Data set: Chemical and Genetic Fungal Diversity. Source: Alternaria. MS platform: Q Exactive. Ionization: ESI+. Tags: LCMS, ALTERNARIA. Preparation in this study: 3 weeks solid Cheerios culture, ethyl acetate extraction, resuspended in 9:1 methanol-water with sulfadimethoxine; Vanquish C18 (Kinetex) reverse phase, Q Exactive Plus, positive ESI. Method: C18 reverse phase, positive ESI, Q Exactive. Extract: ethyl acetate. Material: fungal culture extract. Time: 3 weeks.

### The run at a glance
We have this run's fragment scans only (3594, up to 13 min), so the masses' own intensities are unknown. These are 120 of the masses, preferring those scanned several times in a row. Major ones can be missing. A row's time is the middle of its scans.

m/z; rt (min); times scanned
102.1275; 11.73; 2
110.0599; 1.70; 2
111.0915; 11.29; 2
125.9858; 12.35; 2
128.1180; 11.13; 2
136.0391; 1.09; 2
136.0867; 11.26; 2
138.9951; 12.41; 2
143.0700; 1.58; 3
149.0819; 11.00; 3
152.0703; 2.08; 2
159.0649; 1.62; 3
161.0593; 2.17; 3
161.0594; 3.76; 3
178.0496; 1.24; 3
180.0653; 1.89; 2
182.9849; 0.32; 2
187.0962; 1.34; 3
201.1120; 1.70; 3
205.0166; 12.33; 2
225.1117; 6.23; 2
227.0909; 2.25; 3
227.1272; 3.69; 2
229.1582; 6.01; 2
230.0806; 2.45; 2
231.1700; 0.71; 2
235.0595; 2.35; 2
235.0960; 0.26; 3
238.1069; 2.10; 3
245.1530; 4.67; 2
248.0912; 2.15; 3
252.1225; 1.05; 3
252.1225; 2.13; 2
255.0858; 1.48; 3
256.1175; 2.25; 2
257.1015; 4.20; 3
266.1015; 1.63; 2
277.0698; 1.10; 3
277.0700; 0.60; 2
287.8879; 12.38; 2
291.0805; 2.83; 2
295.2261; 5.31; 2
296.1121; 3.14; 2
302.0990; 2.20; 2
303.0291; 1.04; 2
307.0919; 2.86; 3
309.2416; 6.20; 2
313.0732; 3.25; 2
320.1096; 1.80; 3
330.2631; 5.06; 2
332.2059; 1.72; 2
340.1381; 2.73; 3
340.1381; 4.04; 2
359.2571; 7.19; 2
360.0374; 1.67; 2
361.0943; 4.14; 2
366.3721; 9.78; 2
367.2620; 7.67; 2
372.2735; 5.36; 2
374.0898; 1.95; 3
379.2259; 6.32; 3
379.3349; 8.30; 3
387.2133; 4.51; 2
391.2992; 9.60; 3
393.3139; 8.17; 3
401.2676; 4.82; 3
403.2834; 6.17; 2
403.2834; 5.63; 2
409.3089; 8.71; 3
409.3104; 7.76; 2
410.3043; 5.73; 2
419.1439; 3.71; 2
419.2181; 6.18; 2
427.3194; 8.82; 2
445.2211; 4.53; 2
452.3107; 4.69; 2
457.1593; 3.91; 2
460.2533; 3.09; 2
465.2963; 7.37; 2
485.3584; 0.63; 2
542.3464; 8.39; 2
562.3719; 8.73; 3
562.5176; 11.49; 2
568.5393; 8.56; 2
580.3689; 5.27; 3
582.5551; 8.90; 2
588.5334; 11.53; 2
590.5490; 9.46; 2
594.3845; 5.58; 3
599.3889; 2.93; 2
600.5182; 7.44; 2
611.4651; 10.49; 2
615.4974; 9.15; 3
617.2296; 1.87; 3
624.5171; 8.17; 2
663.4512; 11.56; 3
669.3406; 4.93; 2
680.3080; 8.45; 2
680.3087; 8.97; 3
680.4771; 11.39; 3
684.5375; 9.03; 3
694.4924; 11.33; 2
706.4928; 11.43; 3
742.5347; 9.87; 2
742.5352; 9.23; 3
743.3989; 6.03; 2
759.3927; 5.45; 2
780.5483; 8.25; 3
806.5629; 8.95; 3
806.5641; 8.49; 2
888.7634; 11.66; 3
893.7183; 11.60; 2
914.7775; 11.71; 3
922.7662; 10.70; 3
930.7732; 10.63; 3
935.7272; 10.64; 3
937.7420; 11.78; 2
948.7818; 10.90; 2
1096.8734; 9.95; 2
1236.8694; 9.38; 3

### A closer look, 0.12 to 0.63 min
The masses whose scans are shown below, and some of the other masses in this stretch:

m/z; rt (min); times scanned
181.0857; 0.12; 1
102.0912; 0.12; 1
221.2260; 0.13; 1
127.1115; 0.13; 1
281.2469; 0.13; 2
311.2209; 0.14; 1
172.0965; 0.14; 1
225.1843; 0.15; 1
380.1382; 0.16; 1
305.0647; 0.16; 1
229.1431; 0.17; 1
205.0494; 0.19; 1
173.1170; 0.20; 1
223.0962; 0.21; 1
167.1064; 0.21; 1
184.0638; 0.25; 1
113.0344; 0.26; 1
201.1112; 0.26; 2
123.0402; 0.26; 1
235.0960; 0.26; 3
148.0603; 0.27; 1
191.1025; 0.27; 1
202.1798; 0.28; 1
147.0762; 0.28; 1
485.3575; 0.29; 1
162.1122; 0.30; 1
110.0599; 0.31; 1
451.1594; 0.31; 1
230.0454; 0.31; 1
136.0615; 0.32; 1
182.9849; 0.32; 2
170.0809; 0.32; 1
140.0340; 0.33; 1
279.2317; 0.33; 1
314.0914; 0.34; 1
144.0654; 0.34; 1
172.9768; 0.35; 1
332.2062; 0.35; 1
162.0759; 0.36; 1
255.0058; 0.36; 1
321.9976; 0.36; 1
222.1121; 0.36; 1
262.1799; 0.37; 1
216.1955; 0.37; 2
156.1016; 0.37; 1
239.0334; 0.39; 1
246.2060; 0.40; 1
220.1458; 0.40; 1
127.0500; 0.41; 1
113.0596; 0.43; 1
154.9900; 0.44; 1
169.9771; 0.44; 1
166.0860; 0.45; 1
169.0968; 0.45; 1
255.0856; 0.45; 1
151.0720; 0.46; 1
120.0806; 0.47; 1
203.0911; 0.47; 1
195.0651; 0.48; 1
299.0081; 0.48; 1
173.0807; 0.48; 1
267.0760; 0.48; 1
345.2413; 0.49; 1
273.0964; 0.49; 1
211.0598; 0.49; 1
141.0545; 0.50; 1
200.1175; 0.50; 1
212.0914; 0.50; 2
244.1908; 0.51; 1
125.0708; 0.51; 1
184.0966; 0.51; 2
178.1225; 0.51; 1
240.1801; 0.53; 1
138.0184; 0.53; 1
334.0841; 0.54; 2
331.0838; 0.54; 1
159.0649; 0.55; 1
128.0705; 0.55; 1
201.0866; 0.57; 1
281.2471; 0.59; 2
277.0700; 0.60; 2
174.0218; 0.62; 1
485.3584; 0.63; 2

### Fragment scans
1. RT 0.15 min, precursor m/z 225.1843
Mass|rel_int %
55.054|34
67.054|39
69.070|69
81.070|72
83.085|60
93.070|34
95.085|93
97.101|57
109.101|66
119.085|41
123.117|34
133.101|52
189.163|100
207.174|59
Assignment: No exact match. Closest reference: 16-hydroxypalmitic acid, O=C(O)CCCCCCCCCCCCCCCO ([M+H-H2O]+ 255.2319), shifted by -30.0470 (-C2H6). (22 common, 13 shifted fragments) Ion formula C14H25O2+. The scaffold is a hypothesis.
Annotated peaks: 207.174 C14H23O+; 189.163 C14H21+; 123.117 C9H15+; 119.085 C9H11+; 109.101 C8H13+; 97.101 C7H13+; 95.085 C7H11+; 93.070 C7H9+; 83.085 C6H11+; 81.070 C6H9+; 69.070 C5H9+; 67.054 C5H7+; 55.054 C4H7+

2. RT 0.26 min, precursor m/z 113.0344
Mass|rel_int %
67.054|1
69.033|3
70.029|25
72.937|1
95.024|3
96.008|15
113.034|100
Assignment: C4H4N2O2, seen as [M+H]+. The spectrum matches Uracil, [nH]1ccc(=O)[nH]c1=O (MSI level 2).
Annotated peaks: 113.034 C4H5N2O2+ precursor; 96.008 C4H2NO2+; 95.024 C4H3N2O+; 70.029 C3H4NO+

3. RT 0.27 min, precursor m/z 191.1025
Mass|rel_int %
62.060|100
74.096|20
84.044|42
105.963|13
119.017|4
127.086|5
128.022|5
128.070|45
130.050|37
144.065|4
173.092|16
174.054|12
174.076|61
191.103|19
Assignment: C7H15N2O4+; most likely C7H14N2O4 as [M+H]+. No structure assigned.
Annotated peaks: 191.103 C7H15N2O4+ precursor; 174.076 C7H12NO4+; 173.092 C7H13N2O3+; 144.065 C6H10NO3+; 130.050 C5H8NO3+; 128.070 C6H10NO2+; 127.086 C6H11N2O+; 84.044 C4H6NO+; 74.096 C4H12N+; 62.060 C2H8NO+
Structure candidates for C7H14N2O4 [M+H]+, most likely first: 0.23 n5-(2-hydroxyethyl)-l-glutamine, NC(CCC(=O)NCCO)C(=O)O; 0.09 2-amino-5-(2-aminoethoxy)-5-oxopentanoic acid, NCCOC(=O)CCC(N)C(=O)O; 0.68 none of these

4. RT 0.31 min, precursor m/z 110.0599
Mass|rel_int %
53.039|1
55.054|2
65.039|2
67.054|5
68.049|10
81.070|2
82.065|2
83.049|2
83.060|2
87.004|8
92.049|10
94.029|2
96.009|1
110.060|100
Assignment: Composition C6H8NO+; not identified further.
Annotated peaks: 110.060 C6H8NO+ precursor; 94.029 C5H4NO+; 92.049 C6H6N+; 83.049 C5H7O+; 82.065 C5H8N+; 68.049 C4H6N+; 67.054 C5H7+; 65.039 C5H5+; 55.054 C4H7+; 53.039 C4H5+

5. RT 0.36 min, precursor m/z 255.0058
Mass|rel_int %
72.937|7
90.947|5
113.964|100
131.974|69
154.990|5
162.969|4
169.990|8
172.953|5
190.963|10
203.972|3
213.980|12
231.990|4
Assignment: Likely iron adduct ion: FeC8H11N2O4+.

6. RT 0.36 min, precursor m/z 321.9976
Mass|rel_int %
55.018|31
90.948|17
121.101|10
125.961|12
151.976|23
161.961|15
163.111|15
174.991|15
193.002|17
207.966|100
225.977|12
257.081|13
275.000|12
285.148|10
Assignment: Likely iron adduct ion: FeC9H14O9+.

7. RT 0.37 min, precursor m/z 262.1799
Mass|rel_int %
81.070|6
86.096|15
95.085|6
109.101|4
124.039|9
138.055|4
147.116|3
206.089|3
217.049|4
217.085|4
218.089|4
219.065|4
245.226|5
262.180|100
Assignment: Best ion formula, uncertain: C16H24NO2+.
Annotated peaks: 262.180 C16H24NO2+ precursor; 147.116 C11H15+; 138.055 C7H8NO2+; 124.039 C6H6NO2+; 109.101 C8H13+; 95.085 C7H11+; 86.096 C5H12N+; 81.070 C6H9+

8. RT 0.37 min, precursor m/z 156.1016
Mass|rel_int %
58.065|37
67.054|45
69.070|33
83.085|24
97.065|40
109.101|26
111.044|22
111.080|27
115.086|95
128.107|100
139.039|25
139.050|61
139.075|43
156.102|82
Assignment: Composition C8H14NO2+; not identified further.
Annotated peaks: 156.102 C8H14NO2+ precursor; 139.075 C8H11O2+; 128.107 C7H14NO+; 111.080 C7H11O+; 111.044 C6H7O2+; 97.065 C6H9O+; 83.085 C6H11+; 69.070 C5H9+; 67.054 C5H7+; 58.065 C3H8N+
Structure candidates for C8H13NO2 [M+H]+, most likely first: 0.23 Bemegride, CCC1(C)CC(=O)NC(=O)C1; 0.77 none of these

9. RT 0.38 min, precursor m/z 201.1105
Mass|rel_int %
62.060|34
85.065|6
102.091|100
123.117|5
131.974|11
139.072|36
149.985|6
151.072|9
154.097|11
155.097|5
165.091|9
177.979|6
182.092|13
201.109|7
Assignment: Best ion formula, uncertain: C6H13N6O2+.
Annotated peaks: 201.109 C6H13N6O2+ precursor; 62.060 C2H8NO+

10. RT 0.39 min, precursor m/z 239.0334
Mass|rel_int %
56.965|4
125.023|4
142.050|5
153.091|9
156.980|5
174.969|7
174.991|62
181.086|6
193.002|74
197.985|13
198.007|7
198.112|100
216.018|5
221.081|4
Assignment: Reads as metal adduct ion.

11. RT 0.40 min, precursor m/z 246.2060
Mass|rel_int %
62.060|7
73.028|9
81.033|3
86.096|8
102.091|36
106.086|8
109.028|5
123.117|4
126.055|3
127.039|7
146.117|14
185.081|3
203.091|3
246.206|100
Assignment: Composition C13H28NO3+; not identified further.
Annotated peaks: 246.206 C13H28NO3+ precursor; 146.117 C7H16NO2+; 123.117 C9H15+; 106.086 C4H12NO2+; 102.091 C5H12NO+; 86.096 C5H12N+; 81.033 C5H5O+; 73.028 C3H5O2+; 62.060 C2H8NO+

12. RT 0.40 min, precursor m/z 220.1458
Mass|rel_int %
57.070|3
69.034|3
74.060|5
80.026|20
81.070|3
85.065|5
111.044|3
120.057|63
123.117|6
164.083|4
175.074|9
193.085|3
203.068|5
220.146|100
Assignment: C11H23ClNO+; most likely C11H22ClNO as [M+H]+. No structure assigned.
Annotated peaks: 220.146 C11H23ClNO+ precursor; 164.083 C7H15ClNO+; 123.117 C9H15+; 120.057 C5H11ClN+; 85.065 C5H9O+; 81.070 C6H9+; 80.026 C2H7ClN+; 74.060 C3H8NO+; 69.034 C4H5O+; 57.070 C4H9+
Structure candidates for C11H22ClNO [M+H]+, most likely first: 0.17 CC1(C)CC(O)CC(C)(C)N1CCCl (in silico); 0.83 none of these

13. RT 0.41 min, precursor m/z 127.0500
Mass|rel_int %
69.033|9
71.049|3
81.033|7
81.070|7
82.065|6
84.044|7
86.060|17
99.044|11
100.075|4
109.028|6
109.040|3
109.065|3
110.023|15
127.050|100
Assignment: C5H7N2O2+; most likely C5H6N2O2 as [M+H]+. No structure assigned.

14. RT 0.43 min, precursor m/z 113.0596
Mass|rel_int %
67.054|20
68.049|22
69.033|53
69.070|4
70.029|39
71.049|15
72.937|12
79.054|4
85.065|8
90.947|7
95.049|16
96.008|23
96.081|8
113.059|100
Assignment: Composition C6H9O2+; not identified further.

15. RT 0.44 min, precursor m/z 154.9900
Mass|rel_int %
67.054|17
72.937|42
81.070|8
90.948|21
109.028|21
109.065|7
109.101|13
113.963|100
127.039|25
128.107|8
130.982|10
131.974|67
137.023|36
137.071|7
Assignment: Likely iron adduct ion: FeC4H7N2O+.

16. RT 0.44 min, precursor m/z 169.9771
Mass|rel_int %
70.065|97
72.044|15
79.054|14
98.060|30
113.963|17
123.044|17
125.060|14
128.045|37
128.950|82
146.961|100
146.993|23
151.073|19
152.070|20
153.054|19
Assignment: Likely iron adduct ion: FeC4H6N2O2+. A better scan would help confirm this.

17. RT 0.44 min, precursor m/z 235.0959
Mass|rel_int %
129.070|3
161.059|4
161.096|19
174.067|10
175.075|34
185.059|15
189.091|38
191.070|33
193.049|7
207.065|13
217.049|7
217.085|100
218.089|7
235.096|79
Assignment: C13H15O4+; most likely C13H14O4 as [M+H]+. No structure assigned.
Annotated peaks: 235.096 C13H15O4+ precursor; 217.085 C13H13O3+; 207.065 C11H11O4+; 193.049 C10H9O4+; 191.070 C11H11O3+; 189.091 C12H13O2+; 185.059 C12H9O2+; 175.075 C11H11O2+; 174.067 C11H10O2+•; 161.096 C11H13O+

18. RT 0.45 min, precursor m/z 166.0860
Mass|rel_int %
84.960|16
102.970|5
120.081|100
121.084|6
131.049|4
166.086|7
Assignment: Composition C9H12NO2+; not identified further. Possibly formed in the source.
Annotated peaks: 166.086 C9H12NO2+ precursor; 120.081 C8H10N+

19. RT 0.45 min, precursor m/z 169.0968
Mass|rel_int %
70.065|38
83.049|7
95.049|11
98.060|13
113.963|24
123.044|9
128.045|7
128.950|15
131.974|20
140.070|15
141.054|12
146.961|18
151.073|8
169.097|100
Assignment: C8H13N2O2+; most likely C8H12N2O2 as [M+H]+. No structure assigned.
Annotated peaks: 169.097 C8H13N2O2+ precursor; 140.070 C7H10NO2+; 123.044 C7H7O2+; 98.060 C5H8NO+; 95.049 C6H7O+; 83.049 C5H7O+; 70.065 C4H8N+
Structure candidates for C8H12N2O2 [M+H]+, most likely first: 0.20 Cyclo(-Ala-Pro), CC1N=C(O)C2CCCN2C1=O; 0.04 2-ethyl-4,5,6,7-tetrahydro-[1,2]oxazolo[5,4-c]pyridin-3-one, CCn1oc2c(c1=O)CCNC2; 0.03 4-oxo-4-[(2S)-pyrrolidin-2-yl]but-2-enamide, NC(=O)C=CC(=O)C1CCCN1; 0.73 none of these

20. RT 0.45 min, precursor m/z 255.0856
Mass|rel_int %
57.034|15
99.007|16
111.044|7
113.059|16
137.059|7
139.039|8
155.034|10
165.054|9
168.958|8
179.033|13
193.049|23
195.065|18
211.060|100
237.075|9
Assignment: C12H15O6+; most likely C12H14O6 as [M+H]+. No structure assigned.
Annotated peaks: 237.075 C12H13O5+; 211.060 C10H11O5+; 195.065 C10H11O4+; 193.049 C10H9O4+; 179.033 C9H7O4+; 165.054 C9H9O3+; 155.034 C7H7O4+; 139.039 C7H7O3+; 137.059 C8H9O2+; 113.059 C6H9O2+; 111.044 C6H7O2+; 99.007 C4H3O3+; 57.034 C3H5O+

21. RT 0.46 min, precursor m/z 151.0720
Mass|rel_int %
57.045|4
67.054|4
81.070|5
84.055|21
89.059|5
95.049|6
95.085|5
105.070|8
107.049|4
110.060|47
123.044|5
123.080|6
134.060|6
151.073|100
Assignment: Best ion formula, uncertain: C7H12NaO2+. This ion alone may not settle the call.

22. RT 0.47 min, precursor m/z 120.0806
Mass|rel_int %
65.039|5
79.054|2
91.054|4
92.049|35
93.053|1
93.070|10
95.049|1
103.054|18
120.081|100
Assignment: Composition C8H10N+; not identified further.
Annotated peaks: 120.081 C8H10N+ precursor; 103.054 C8H7+; 93.070 C7H9+; 92.049 C6H6N+; 91.054 C7H7+; 79.054 C6H7+; 65.039 C5H5+

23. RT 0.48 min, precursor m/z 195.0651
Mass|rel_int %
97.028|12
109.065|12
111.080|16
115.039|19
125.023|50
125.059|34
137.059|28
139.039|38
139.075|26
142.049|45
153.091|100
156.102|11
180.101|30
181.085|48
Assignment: C10H11O4+; most likely C10H10O4 as [M+H]+. No structure assigned.
Annotated peaks: 139.075 C8H11O2+; 139.039 C7H7O3+; 137.059 C8H9O2+; 125.059 C7H9O2+; 125.023 C6H5O3+; 115.039 C5H7O3+; 111.080 C7H11O+; 109.065 C7H9O+; 97.028 C5H5O2+

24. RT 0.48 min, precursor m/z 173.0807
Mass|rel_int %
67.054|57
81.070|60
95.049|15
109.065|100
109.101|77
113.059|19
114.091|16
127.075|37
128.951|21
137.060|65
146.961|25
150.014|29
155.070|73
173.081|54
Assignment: Composition C8H13O4+; not identified further.
Annotated peaks: 173.081 C8H13O4+ precursor; 155.070 C8H11O3+; 137.060 C8H9O2+; 127.075 C7H11O2+; 113.059 C6H9O2+; 109.065 C7H9O+; 95.049 C6H7O+; 81.070 C6H9+; 67.054 C5H7+

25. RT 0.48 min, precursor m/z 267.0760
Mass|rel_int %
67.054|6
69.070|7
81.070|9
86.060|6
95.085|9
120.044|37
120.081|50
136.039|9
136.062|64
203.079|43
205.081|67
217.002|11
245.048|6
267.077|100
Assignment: Best ion formula, uncertain: C10H16N2NaO3S+. This ion alone may not settle the call.
Annotated peaks: 267.077 C10H16N2NaO3S+ precursor; 203.079 C9H12N2NaO2+; 136.039 C7H6NO2+; 120.081 C8H10N+; 120.044 C7H6NO+; 95.085 C7H11+; 86.060 C4H8NO+; 81.070 C6H9+; 69.070 C5H9+; 67.054 C5H7+

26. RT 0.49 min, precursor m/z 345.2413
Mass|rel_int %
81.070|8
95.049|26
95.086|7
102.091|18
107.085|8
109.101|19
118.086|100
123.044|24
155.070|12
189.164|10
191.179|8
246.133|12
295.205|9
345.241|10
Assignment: Composition C22H33O3+; not identified further. Some main peaks are unassigned, so the spectrum may be mixed.

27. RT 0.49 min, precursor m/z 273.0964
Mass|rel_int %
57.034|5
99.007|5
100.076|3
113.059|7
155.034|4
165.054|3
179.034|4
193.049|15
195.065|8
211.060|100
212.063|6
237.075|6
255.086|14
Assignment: C12H17O7+; most likely C12H16O7 as [M+H]+. No structure assigned.
Annotated peaks: 255.086 C12H15O6+; 237.075 C12H13O5+; 211.060 C10H11O5+; 195.065 C10H11O4+; 193.049 C10H9O4+; 155.034 C7H7O4+; 113.059 C6H9O2+; 99.007 C4H3O3+; 57.034 C3H5O+
Structure candidates for C12H16O7 [M+H]+, most likely first: 0.13 CC(O)C(O)c1cc2c(c(=O)o1)C(O)C(O)C(C)O2 (in silico); 0.87 none of these

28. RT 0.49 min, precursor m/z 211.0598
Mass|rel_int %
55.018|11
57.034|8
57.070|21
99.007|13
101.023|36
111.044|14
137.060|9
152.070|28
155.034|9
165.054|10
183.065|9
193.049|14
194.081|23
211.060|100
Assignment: C10H11O5+; most likely C10H10O5 as [M+H]+. No structure assigned.
Annotated peaks: 211.060 C10H11O5+ precursor; 193.049 C10H9O4+; 183.065 C9H11O4+; 165.054 C9H9O3+; 155.034 C7H7O4+; 137.060 C8H9O2+; 111.044 C6H7O2+; 101.023 C4H5O3+; 99.007 C4H3O3+; 57.034 C3H5O+; 55.018 C3H3O+
Structure candidates for C10H10O5 [M+H]+, most likely first: 0.40 3,5,7-trihydroxy-2-methyl-4a,8a-dihydrochromen-4-one, CC1=C(O)C(=O)C2C(O)=CC(O)=CC2O1; 0.03 CC1Oc2cc(CO)oc(=O)c2C=C1O (in silico); 0.57 none of these

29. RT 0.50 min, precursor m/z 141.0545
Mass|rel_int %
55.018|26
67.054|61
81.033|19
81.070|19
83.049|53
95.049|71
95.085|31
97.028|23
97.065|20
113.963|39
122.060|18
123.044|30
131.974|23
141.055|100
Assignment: Composition C7H9O3+; not identified further.
Annotated peaks: 141.055 C7H9O3+ precursor; 123.044 C7H7O2+; 97.065 C6H9O+; 97.028 C5H5O2+; 95.049 C6H7O+; 83.049 C5H7O+; 81.033 C5H5O+; 67.054 C5H7+; 55.018 C3H3O+

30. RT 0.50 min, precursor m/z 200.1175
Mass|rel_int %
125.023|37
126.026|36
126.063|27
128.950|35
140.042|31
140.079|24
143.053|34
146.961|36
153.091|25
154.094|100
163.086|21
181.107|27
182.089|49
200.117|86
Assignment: Unknown.

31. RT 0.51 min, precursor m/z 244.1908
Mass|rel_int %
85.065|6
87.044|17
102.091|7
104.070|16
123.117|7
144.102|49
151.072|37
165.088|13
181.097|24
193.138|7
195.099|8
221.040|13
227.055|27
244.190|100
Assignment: C13H26NO3+; most likely C13H25NO3 as [M+H]+. No structure assigned.

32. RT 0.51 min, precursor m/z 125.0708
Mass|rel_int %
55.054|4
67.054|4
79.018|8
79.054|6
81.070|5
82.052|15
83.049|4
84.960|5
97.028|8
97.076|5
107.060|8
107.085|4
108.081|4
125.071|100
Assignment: C6H9N2O+; most likely C6H8N2O as [M+H]+. No structure assigned.
Annotated peaks: 125.071 C6H9N2O+ precursor; 107.060 C6H7N2+; 97.076 C5H9N2+; 83.049 C5H7O+; 79.018 C5H3O+; 67.054 C5H7+; 55.054 C4H7+

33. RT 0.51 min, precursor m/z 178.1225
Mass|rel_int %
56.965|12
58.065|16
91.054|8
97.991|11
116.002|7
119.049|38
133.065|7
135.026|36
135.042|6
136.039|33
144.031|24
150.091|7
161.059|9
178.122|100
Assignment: Composition C11H16NO+; not identified further. A better scan would help confirm this.

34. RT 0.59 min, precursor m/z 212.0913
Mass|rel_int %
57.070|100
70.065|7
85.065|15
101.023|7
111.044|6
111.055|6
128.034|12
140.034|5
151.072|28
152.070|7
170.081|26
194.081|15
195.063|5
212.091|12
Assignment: Composition C10H14NO4+; not identified further.
Annotated peaks: 212.091 C10H14NO4+ precursor; 194.081 C10H12NO3+; 170.081 C8H12NO3+; 152.070 C8H10NO2+; 140.034 C6H6NO3+; 128.034 C5H6NO3+; 111.044 C6H7O2+; 101.023 C4H5O3+; 85.065 C5H9O+; 70.065 C4H8N+; 57.070 C4H9+

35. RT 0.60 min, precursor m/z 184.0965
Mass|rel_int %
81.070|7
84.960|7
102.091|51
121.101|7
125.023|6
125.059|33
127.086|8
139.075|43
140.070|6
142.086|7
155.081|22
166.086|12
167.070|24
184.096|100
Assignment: Composition C9H14NO3+; not identified further.
Annotated peaks: 184.096 C9H14NO3+ precursor; 167.070 C9H11O3+; 166.086 C9H12NO2+; 142.086 C7H12NO2+; 140.070 C7H10NO2+; 139.075 C8H11O2+; 125.059 C7H9O2+; 125.023 C6H5O3+; 102.091 C5H12NO+; 81.070 C6H9+

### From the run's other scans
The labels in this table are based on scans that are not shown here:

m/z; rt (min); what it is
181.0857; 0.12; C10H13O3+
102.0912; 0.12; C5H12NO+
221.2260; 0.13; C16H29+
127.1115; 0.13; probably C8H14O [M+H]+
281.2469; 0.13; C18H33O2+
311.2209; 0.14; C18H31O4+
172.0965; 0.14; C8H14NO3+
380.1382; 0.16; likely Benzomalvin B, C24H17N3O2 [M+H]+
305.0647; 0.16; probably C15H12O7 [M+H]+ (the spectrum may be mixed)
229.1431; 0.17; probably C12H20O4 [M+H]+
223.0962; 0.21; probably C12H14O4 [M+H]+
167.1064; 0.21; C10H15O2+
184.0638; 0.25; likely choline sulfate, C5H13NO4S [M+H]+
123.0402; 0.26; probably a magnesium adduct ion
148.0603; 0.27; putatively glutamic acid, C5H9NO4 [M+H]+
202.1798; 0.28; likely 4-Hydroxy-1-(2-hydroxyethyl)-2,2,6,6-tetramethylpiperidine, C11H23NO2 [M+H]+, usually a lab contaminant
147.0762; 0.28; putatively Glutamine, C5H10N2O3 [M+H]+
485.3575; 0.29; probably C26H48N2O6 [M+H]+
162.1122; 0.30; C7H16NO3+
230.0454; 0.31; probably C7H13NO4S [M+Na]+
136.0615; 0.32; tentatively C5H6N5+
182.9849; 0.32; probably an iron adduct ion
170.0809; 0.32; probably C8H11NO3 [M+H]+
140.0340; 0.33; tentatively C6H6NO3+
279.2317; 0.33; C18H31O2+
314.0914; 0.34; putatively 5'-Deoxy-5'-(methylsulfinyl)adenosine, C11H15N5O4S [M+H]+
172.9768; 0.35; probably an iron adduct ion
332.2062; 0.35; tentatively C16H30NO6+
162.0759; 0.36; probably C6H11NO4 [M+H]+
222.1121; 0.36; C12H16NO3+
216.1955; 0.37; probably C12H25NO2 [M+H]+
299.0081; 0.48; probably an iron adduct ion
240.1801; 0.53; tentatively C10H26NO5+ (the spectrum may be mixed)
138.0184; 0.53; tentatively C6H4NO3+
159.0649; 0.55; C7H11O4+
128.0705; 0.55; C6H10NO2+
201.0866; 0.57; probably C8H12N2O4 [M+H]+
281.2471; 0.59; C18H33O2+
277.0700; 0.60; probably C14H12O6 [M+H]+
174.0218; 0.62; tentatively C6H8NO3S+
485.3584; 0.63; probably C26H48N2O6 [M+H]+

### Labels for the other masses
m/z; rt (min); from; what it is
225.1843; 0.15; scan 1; C14H25O2+
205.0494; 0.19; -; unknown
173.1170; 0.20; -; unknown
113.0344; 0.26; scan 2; putatively Uracil, C4H4N2O2 [M+H]+
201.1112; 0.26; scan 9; tentatively C6H13N6O2+
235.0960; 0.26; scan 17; probably C13H14O4 [M+H]+
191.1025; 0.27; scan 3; probably C7H14N2O4 [M+H]+
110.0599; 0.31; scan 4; C6H8NO+
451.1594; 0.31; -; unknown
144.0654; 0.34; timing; probably [M+H-H2O]+ of the molecule that gives 162.0759 (C6H11NO4)
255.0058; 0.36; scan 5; probably an iron adduct ion
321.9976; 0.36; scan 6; probably an iron adduct ion
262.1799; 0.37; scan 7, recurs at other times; tentatively C16H24NO2+ (perhaps background, or a peak's tail)
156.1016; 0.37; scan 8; C8H14NO2+
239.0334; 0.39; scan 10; probably a metal adduct ion
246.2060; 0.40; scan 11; C13H28NO3+
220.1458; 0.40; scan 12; probably C11H22ClNO [M+H]+
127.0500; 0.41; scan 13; probably C5H6N2O2 [M+H]+
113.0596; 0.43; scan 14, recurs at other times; probably C6H9O2+ (perhaps background, or a peak's tail)
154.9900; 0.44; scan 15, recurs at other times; probably an iron adduct ion (perhaps background, or a peak's tail)
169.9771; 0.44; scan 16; probably an iron adduct ion
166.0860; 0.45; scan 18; C9H12NO2+
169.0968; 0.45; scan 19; probably C8H12N2O2 [M+H]+
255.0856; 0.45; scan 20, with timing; probably [M+H-H2O]+ of the molecule that gives 273.0964 (C12H16O7)
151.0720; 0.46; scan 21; tentatively C7H12NaO2+
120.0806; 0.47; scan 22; C8H10N+
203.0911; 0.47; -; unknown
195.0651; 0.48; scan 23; probably C10H10O4 [M+H]+
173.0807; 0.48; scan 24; C8H13O4+
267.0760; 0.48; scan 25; tentatively C10H16N2NaO3S+
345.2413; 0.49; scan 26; probably C22H33O3+ (the spectrum may be mixed)
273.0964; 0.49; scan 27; probably C12H16O7 [M+H]+
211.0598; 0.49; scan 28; probably C10H10O5 [M+H]+
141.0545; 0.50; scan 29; C7H9O3+
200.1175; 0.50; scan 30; unknown
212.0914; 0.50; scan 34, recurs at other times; C10H14NO4+ (perhaps background, or a peak's tail)
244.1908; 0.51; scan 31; probably C13H25NO3 [M+H]+
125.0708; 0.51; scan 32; probably C6H8N2O [M+H]+
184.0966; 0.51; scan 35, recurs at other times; C9H14NO3+ (perhaps background, or a peak's tail)
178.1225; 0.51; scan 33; probably C11H16NO+
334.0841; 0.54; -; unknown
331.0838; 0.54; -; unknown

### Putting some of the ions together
- At 0.36 min, 2 masses probably come from one molecule, C6H11NO4: 162.0759 [M+H]+ and 144.0654 [M+H-H2O]+.
- At 0.49 min, 2 masses probably come from one molecule, C12H16O7: 273.0964 [M+H]+ and 255.0856 [M+H-H2O]+.